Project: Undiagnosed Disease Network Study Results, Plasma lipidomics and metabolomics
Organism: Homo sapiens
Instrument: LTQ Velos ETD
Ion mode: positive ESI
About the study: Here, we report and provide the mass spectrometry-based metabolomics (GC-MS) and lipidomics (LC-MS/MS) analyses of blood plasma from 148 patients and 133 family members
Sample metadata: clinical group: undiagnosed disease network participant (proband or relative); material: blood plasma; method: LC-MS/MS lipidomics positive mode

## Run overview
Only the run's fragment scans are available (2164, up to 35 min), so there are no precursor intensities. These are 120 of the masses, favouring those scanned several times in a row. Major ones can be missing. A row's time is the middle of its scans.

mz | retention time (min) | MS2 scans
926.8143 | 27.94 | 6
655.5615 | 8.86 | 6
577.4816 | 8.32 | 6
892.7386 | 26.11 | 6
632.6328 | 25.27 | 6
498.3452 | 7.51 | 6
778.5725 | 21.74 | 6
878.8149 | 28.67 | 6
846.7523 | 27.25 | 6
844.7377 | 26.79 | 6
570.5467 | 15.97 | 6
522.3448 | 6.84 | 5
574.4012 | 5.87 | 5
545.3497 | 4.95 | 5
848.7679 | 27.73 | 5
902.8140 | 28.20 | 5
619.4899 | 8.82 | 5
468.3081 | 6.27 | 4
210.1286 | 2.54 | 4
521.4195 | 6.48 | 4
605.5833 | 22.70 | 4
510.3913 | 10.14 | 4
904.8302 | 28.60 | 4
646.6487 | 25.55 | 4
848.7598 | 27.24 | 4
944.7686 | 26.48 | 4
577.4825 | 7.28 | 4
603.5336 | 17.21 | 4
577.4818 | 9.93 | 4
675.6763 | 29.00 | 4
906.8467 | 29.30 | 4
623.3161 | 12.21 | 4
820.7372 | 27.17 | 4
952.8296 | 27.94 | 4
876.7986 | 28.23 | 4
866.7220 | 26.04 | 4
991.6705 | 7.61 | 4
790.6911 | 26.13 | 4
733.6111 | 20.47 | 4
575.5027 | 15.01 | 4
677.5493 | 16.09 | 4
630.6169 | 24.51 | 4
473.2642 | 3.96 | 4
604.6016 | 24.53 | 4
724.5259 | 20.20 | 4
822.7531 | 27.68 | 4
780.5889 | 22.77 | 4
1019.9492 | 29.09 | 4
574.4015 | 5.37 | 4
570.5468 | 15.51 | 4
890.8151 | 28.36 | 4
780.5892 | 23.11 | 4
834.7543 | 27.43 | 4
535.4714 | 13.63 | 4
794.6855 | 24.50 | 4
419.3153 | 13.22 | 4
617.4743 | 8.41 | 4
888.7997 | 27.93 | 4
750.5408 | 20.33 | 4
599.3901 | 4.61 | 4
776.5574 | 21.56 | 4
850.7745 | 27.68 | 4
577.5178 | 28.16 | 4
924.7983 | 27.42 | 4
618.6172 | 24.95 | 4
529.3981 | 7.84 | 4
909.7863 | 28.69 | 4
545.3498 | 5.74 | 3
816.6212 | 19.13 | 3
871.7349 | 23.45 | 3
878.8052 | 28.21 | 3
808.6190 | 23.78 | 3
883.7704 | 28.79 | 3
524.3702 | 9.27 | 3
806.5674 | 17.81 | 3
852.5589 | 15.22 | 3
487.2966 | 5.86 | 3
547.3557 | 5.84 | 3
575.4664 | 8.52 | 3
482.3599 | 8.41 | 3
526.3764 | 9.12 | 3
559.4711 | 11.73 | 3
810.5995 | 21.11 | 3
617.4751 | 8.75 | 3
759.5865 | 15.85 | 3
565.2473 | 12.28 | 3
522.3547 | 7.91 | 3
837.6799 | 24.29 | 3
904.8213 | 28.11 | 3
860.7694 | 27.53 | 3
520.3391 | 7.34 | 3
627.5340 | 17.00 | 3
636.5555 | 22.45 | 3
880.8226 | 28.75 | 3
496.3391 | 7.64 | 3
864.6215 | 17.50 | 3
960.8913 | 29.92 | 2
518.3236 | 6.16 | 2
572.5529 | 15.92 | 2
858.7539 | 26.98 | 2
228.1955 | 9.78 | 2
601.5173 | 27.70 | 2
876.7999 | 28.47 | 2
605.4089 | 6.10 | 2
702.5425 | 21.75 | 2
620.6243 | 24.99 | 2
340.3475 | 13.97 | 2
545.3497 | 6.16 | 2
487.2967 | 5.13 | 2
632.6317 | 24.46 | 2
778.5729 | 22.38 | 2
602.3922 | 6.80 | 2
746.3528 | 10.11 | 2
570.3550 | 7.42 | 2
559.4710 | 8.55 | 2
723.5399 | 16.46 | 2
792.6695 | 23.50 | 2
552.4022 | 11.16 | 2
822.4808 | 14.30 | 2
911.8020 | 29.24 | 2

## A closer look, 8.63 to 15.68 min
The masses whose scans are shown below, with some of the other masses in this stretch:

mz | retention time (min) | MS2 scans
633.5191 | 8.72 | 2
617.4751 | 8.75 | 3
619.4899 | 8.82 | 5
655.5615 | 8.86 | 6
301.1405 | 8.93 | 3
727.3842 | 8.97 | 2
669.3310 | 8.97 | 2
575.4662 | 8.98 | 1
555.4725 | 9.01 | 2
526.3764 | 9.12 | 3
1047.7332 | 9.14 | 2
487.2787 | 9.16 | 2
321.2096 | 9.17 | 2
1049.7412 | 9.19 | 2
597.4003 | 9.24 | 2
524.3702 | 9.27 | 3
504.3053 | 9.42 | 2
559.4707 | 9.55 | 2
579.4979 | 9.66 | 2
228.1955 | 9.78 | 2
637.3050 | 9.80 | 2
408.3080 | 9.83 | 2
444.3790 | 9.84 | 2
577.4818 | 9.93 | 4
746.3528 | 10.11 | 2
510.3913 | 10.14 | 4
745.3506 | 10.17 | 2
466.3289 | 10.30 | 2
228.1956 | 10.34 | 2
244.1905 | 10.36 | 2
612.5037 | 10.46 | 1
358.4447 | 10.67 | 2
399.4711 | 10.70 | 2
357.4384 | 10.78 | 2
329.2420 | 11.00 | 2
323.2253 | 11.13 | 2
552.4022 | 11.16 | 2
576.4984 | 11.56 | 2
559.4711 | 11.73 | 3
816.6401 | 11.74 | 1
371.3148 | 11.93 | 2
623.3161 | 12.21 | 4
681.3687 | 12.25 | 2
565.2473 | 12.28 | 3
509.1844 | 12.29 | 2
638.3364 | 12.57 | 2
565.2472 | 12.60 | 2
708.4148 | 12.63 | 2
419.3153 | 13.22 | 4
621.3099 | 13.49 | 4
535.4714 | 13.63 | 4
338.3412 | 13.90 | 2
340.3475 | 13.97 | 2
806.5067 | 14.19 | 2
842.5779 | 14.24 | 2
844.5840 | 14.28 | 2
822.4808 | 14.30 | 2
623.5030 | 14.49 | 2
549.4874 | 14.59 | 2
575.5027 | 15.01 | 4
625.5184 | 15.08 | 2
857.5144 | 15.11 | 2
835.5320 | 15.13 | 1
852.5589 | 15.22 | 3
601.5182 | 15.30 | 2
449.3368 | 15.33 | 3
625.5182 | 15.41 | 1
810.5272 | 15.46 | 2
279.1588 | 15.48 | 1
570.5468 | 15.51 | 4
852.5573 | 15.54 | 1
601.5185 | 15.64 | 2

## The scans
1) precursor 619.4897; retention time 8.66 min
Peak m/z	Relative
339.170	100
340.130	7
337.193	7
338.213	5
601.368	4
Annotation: Ion formula probably C36H68NaO6+. This scan alone may not settle the call.

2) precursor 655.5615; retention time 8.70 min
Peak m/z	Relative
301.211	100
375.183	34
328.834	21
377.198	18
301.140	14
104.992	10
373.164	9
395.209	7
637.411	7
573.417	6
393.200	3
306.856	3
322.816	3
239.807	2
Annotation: Ion formula probably C38H75N2O6+. This scan alone may not settle the call. Estimated probability 0.78.
Annotated peaks: 301.211 = C15H29N2O4+

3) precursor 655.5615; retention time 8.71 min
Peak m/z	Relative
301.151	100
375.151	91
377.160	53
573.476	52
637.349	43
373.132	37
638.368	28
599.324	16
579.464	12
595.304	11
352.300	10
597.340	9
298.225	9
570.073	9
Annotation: Ion formula probably C38H75N2O6+. This scan alone may not settle the call.

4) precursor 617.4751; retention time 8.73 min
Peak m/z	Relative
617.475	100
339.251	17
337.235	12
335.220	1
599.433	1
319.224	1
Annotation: Ion formula probably C36H66NaO6+. Estimated probability 0.68.
Annotated peaks: 335.220 = C18H32NaO4+ | 337.235 = C18H34NaO4+ | 339.251 = C18H36NaO4+ | 617.475 = C36H66NaO6+ precursor

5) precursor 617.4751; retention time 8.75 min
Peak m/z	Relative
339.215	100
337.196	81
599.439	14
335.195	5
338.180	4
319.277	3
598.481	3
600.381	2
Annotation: Ion formula probably C36H66NaO6+. This scan alone may not settle the call. Estimated probability 0.80.
Annotated peaks: 339.215 = C17H32NaO5+

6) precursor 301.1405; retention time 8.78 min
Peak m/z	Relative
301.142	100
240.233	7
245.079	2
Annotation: Ion formula probably C16H22NaO4+. This scan alone may not settle the call.

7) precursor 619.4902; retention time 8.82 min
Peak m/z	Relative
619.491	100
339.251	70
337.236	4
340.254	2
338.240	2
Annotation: Ion formula probably C36H68NaO6+. Estimated probability 0.61.
Annotated peaks: 337.236 = C18H34NaO4+ | 339.251 = C18H36NaO4+ | 619.491 = C36H68NaO6+ precursor

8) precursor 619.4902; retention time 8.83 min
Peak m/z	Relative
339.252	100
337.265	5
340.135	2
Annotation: Ion formula probably C36H68NaO6+. This scan alone may not settle the call.

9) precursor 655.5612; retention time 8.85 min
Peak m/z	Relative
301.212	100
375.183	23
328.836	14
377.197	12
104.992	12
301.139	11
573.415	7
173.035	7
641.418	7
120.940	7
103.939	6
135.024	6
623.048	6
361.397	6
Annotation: Ion formula probably C38H75N2O6+. This scan alone may not settle the call. Estimated probability 0.78.
Annotated peaks: 301.212 = C15H29N2O4+

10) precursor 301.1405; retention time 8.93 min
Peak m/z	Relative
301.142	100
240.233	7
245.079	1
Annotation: Ion formula probably C16H22NaO4+. This scan alone may not settle the call.

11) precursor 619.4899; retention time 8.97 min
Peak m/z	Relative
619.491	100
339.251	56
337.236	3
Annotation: Ion formula probably C36H68NaO6+. This scan alone may not settle the call. Estimated probability 0.88.
Annotated peaks: 337.236 = C18H34NaO4+ | 339.251 = C18H36NaO4+ | 619.491 = C36H68NaO6+ precursor

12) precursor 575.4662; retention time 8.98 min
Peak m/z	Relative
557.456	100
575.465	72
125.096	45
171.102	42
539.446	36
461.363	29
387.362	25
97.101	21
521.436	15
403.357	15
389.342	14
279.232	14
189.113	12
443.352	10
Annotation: Ion formula C36H63O5+; adduct and structure open. Estimated probability 0.96.
Annotated peaks: 97.101 = C7H13+ | 125.096 = C8H13O+ | 171.102 = C9H15O3+ | 189.113 = C9H17O4+ | 279.232 = C18H31O2+ | 387.362 = C27H47O+ (C9H16O4 lost) | 389.342 = C26H45O2+ (C10H18O3 lost) | 403.357 = C27H47O2+ (C9H16O3 lost) | 443.352 = C29H47O3+ (C7H16O2 lost) | 461.363 = C29H49O4+ (C7H14O lost) | 521.436 = C36H57O2+ (3 H2O lost) | 539.446 = C36H59O3+ (2 H2O lost) | 557.456 = C36H61O4+ (H2O lost) | 575.465 = C36H63O5+ precursor

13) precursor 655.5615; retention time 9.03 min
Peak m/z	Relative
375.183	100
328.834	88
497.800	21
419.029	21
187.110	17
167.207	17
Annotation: Ion formula probably C38H75N2O6+. This scan alone may not settle the call.

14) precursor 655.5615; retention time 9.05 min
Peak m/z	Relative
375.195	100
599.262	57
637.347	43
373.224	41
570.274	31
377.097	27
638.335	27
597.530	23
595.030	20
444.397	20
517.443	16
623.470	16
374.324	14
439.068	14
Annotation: Ion formula probably C38H75N2O6+. This scan alone may not settle the call.

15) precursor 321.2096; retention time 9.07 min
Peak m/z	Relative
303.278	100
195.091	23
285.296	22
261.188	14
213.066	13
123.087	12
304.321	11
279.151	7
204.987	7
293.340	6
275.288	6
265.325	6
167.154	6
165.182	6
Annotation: Precursor loses C2H4O2 to 261.188. Low-mass fragments fit 167.154 C10H19N2+. No formula scored well. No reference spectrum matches.

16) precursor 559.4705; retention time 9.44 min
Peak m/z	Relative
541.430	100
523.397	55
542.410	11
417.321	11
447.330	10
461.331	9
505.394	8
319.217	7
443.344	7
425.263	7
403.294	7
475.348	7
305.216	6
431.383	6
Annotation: Ion formula probably C36H63O4+. This scan alone may not settle the call. Some main peaks are unassigned, so the spectrum may be mixed.

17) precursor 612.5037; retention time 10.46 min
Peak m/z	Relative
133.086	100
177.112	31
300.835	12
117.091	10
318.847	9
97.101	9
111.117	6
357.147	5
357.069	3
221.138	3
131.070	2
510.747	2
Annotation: C32H70NO9+; most likely C32H66O9 as [M+NH4]+. No structure assigned. Estimated probability 0.94.
Structure candidates for C32H66O9 [M+NH4]+, most likely first: CCCCCCCCCCCCCCCCOCCOCCOCCOCCOCCOCCOCCOCCO: 0.50 | not listed: 0.50
Annotated peaks: 97.101 = C7H13+ | 111.117 = C8H15+ | 117.091 = C6H13O2+

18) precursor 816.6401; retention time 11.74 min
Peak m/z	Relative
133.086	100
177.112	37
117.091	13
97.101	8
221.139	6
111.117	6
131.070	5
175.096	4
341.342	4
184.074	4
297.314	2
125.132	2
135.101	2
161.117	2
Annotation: C42H90NO13+; most likely C42H86O13 as [M+NH4]+. No structure assigned. Estimated probability 0.93. Likely class: Organooxygen compounds.
Structure candidates for C42H86O13 [M+NH4]+, most likely first: CCCCCCCCCCCCCCCCCCOCCOCCOCCOCCOCCOCCOCCOCCOCCOCCOCCOCCO: 0.49 | not listed: 0.51
Annotated peaks: 97.101 = C7H13+ | 111.117 = C8H15+ | 117.091 = C6H13O2+ | 131.070 = C6H11O3+ | 133.086 = C6H13O3+ | 175.096 = C8H15O4+ | 177.112 = C8H17O4+ | 221.139 = C10H21O5+ | 341.342 = C22H45O2+

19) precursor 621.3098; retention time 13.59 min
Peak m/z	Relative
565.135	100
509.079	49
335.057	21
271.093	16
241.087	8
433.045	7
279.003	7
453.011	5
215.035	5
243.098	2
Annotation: Ion formula C33H51O7P2+; adduct and structure open. This scan alone may not settle the call. Some main peaks are unassigned, so the spectrum may be mixed.

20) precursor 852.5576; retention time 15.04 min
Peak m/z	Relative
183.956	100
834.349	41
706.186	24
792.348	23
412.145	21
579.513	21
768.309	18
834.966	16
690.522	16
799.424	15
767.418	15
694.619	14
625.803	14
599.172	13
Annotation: Ion formula probably C43H83NO13P+. Another ion of the same compound would help confirm this.

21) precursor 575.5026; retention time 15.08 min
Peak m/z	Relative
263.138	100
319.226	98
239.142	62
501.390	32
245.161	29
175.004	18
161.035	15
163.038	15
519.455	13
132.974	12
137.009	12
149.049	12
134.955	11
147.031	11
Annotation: Ion formula probably C37H67O4+. Some main peaks are unassigned, so the spectrum may be mixed.

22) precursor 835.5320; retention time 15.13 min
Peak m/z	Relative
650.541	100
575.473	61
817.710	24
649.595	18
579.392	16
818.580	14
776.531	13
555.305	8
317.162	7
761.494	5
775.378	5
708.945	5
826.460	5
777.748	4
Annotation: C43H80O13P+; most likely C43H79O13P as [M+H]+. No structure assigned. This scan alone may not settle the call. Estimated probability 0.70.
Annotated peaks: 650.541 = C40H75O4P+•

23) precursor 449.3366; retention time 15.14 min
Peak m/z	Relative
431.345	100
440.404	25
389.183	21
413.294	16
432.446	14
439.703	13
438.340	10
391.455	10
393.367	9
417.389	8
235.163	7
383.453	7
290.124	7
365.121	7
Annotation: Ion formula probably C26H45N2O4+. This scan alone may not settle the call. Some main peaks are unassigned, so the spectrum may be mixed.

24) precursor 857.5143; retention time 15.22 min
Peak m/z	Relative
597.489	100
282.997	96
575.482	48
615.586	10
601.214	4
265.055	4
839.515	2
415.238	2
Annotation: Appears at about the same time as scan 22, and together they fit one molecule, C43H79O13P, as [M+H]+ there and [M+Na]+ here. That would make the ion C43H79NaO13P+.
Annotated peaks: 597.489 = C39H65O4+

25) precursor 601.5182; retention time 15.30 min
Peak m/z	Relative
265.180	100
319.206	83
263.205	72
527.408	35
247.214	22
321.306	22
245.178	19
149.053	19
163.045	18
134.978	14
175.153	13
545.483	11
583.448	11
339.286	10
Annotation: Ion formula probably C39H69O4+. This scan alone may not settle the call. Some main peaks are unassigned, so the spectrum may be mixed.

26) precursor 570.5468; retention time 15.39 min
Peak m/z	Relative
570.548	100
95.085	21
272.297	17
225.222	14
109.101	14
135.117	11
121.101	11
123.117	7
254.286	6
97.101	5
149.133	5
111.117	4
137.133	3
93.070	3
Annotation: Low-mass fragments fit 149.133 C11H17+, 137.133 C10H17+, 135.117 C10H15+, 123.117 C9H15+, 121.101 C9H13+, 111.117 C8H15+, 109.101 C8H13+, 97.101 C7H13+, 95.085 C7H11+, 93.070 C7H9+. No formula scored well. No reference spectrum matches.

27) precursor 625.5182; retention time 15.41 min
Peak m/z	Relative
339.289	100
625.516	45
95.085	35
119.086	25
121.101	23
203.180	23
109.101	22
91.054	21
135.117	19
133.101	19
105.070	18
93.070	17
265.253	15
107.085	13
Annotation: Ion formula C41H69O4+; adduct and structure open. Estimated probability 0.98.
Annotated peaks: 91.054 = C7H7+ | 93.070 = C7H9+ | 95.085 = C7H11+ | 105.070 = C8H9+ | 107.085 = C8H11+ | 109.101 = C8H13+ | 119.086 = C9H11+ | 121.101 = C9H13+ | 133.101 = C10H13+ | 135.117 = C10H15+ | 203.180 = C15H23+ | 265.253 = C18H33O+ | 339.289 = C21H39O3+ | 625.516 = C41H69O4+ precursor

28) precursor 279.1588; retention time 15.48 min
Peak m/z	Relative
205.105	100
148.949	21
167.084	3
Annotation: Ion formula C16H23O4+; adduct and structure open. This scan alone may not settle the call. Some main peaks are unassigned, so the spectrum may be mixed.

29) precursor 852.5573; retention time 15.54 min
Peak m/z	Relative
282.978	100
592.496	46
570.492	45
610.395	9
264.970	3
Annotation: Ion formula probably C43H83NO13P+. Another ion of the same compound would help confirm this.

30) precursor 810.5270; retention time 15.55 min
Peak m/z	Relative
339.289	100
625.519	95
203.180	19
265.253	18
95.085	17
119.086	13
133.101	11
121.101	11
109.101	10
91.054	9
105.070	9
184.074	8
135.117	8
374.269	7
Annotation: [M+H]+ of PS 38:5, C44H76NO10P (rule-based lipid annotation). Sum composition; the individual chains are not resolved.
Annotated peaks: 91.054 = C7H7+ | 95.085 = C7H11+ | 105.070 = C8H9+ | 109.101 = C8H13+ | 119.086 = C9H11+ | 121.101 = C9H13+ | 133.101 = C10H13+ | 135.117 = C10H15+ | 203.180 = C15H23+ | 265.253 = C18H33O+ | 339.289 = C21H39O3+ | 374.269 = C23H36NO3+

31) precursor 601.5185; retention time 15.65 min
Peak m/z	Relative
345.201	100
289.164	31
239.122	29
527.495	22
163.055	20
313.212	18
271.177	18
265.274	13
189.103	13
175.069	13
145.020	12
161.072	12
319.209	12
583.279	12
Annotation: Ion formula C39H69O4+; adduct and structure open. This scan alone may not settle the call. Some main peaks are unassigned, so the spectrum may be mixed.

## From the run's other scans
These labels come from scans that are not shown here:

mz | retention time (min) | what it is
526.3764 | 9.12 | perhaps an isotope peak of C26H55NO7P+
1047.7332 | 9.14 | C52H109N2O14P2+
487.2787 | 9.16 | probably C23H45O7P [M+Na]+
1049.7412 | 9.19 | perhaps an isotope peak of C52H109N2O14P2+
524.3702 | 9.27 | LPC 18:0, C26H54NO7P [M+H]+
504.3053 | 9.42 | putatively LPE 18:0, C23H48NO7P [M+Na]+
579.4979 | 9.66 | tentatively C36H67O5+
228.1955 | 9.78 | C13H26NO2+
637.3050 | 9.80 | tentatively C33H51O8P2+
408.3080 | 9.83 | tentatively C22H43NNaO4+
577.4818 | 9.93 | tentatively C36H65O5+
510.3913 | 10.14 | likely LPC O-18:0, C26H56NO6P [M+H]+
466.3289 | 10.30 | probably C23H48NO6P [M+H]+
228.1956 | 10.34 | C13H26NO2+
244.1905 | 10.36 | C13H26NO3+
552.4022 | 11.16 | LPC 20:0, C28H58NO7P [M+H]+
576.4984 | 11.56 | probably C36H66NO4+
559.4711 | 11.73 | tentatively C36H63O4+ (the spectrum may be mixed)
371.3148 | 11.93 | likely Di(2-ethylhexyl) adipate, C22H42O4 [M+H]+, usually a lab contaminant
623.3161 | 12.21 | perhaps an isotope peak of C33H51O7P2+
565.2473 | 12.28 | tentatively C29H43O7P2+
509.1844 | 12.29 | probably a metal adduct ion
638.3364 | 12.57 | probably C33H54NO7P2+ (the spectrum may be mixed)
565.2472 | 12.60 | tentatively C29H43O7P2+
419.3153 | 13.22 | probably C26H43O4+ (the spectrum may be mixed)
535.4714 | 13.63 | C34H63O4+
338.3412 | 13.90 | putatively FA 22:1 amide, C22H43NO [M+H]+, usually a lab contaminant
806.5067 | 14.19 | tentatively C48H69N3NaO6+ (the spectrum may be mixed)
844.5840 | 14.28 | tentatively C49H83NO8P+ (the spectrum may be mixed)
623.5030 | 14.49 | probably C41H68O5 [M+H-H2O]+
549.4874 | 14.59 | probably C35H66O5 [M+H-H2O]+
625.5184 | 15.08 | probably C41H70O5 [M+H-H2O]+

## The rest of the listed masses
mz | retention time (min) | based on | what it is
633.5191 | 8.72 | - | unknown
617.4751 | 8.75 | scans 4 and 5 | tentatively C36H66NaO6+
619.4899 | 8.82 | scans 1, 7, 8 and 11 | tentatively C36H68NaO6+
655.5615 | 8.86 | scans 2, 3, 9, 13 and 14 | tentatively C38H75N2O6+
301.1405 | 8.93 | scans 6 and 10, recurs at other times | tentatively C16H22NaO4+ (perhaps background, or a peak's tail)
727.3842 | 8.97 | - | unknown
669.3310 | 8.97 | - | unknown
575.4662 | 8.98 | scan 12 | C36H63O5+
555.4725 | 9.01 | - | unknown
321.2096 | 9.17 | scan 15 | unknown
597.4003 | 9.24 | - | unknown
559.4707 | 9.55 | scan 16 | tentatively C36H63O4+ (the spectrum may be mixed)
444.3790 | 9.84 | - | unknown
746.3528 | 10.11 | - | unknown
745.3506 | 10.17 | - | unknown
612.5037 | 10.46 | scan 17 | probably C32H66O9 [M+NH4]+
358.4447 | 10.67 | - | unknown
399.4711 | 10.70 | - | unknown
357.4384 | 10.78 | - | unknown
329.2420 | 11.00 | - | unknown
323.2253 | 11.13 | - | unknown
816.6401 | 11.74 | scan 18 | probably C42H86O13 [M+NH4]+
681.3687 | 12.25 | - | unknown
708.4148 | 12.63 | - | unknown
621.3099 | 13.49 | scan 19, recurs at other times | probably C33H51O7P2+ (the spectrum may be mixed) (perhaps background, or a peak's tail)
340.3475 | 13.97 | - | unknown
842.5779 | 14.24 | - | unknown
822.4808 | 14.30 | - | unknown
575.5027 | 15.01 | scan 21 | tentatively C37H67O4+ (the spectrum may be mixed)
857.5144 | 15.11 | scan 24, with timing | probably [M+Na]+ of the molecule that gives 835.5320 (C43H79O13P)
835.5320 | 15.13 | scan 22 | probably C43H79O13P [M+H]+
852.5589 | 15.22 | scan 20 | tentatively C43H83NO13P+
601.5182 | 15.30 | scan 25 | tentatively C39H69O4+ (the spectrum may be mixed)
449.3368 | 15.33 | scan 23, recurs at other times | tentatively C26H45N2O4+ (the spectrum may be mixed) (perhaps background, or a peak's tail)
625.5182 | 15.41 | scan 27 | C41H69O4+
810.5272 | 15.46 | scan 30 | PS 38:5, C44H76NO10P [M+H]+
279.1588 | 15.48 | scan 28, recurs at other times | probably C16H23O4+ (the spectrum may be mixed) (perhaps background, or a peak's tail)
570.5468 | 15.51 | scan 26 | unknown
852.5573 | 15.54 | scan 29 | tentatively C43H83NO13P+
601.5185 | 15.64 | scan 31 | probably C39H69O4+ (the spectrum may be mixed)

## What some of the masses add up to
- At 15.13 min, 2 masses probably come from one molecule, C43H79O13P: 835.5320 [M+H]+ and 857.5144 [M+Na]+.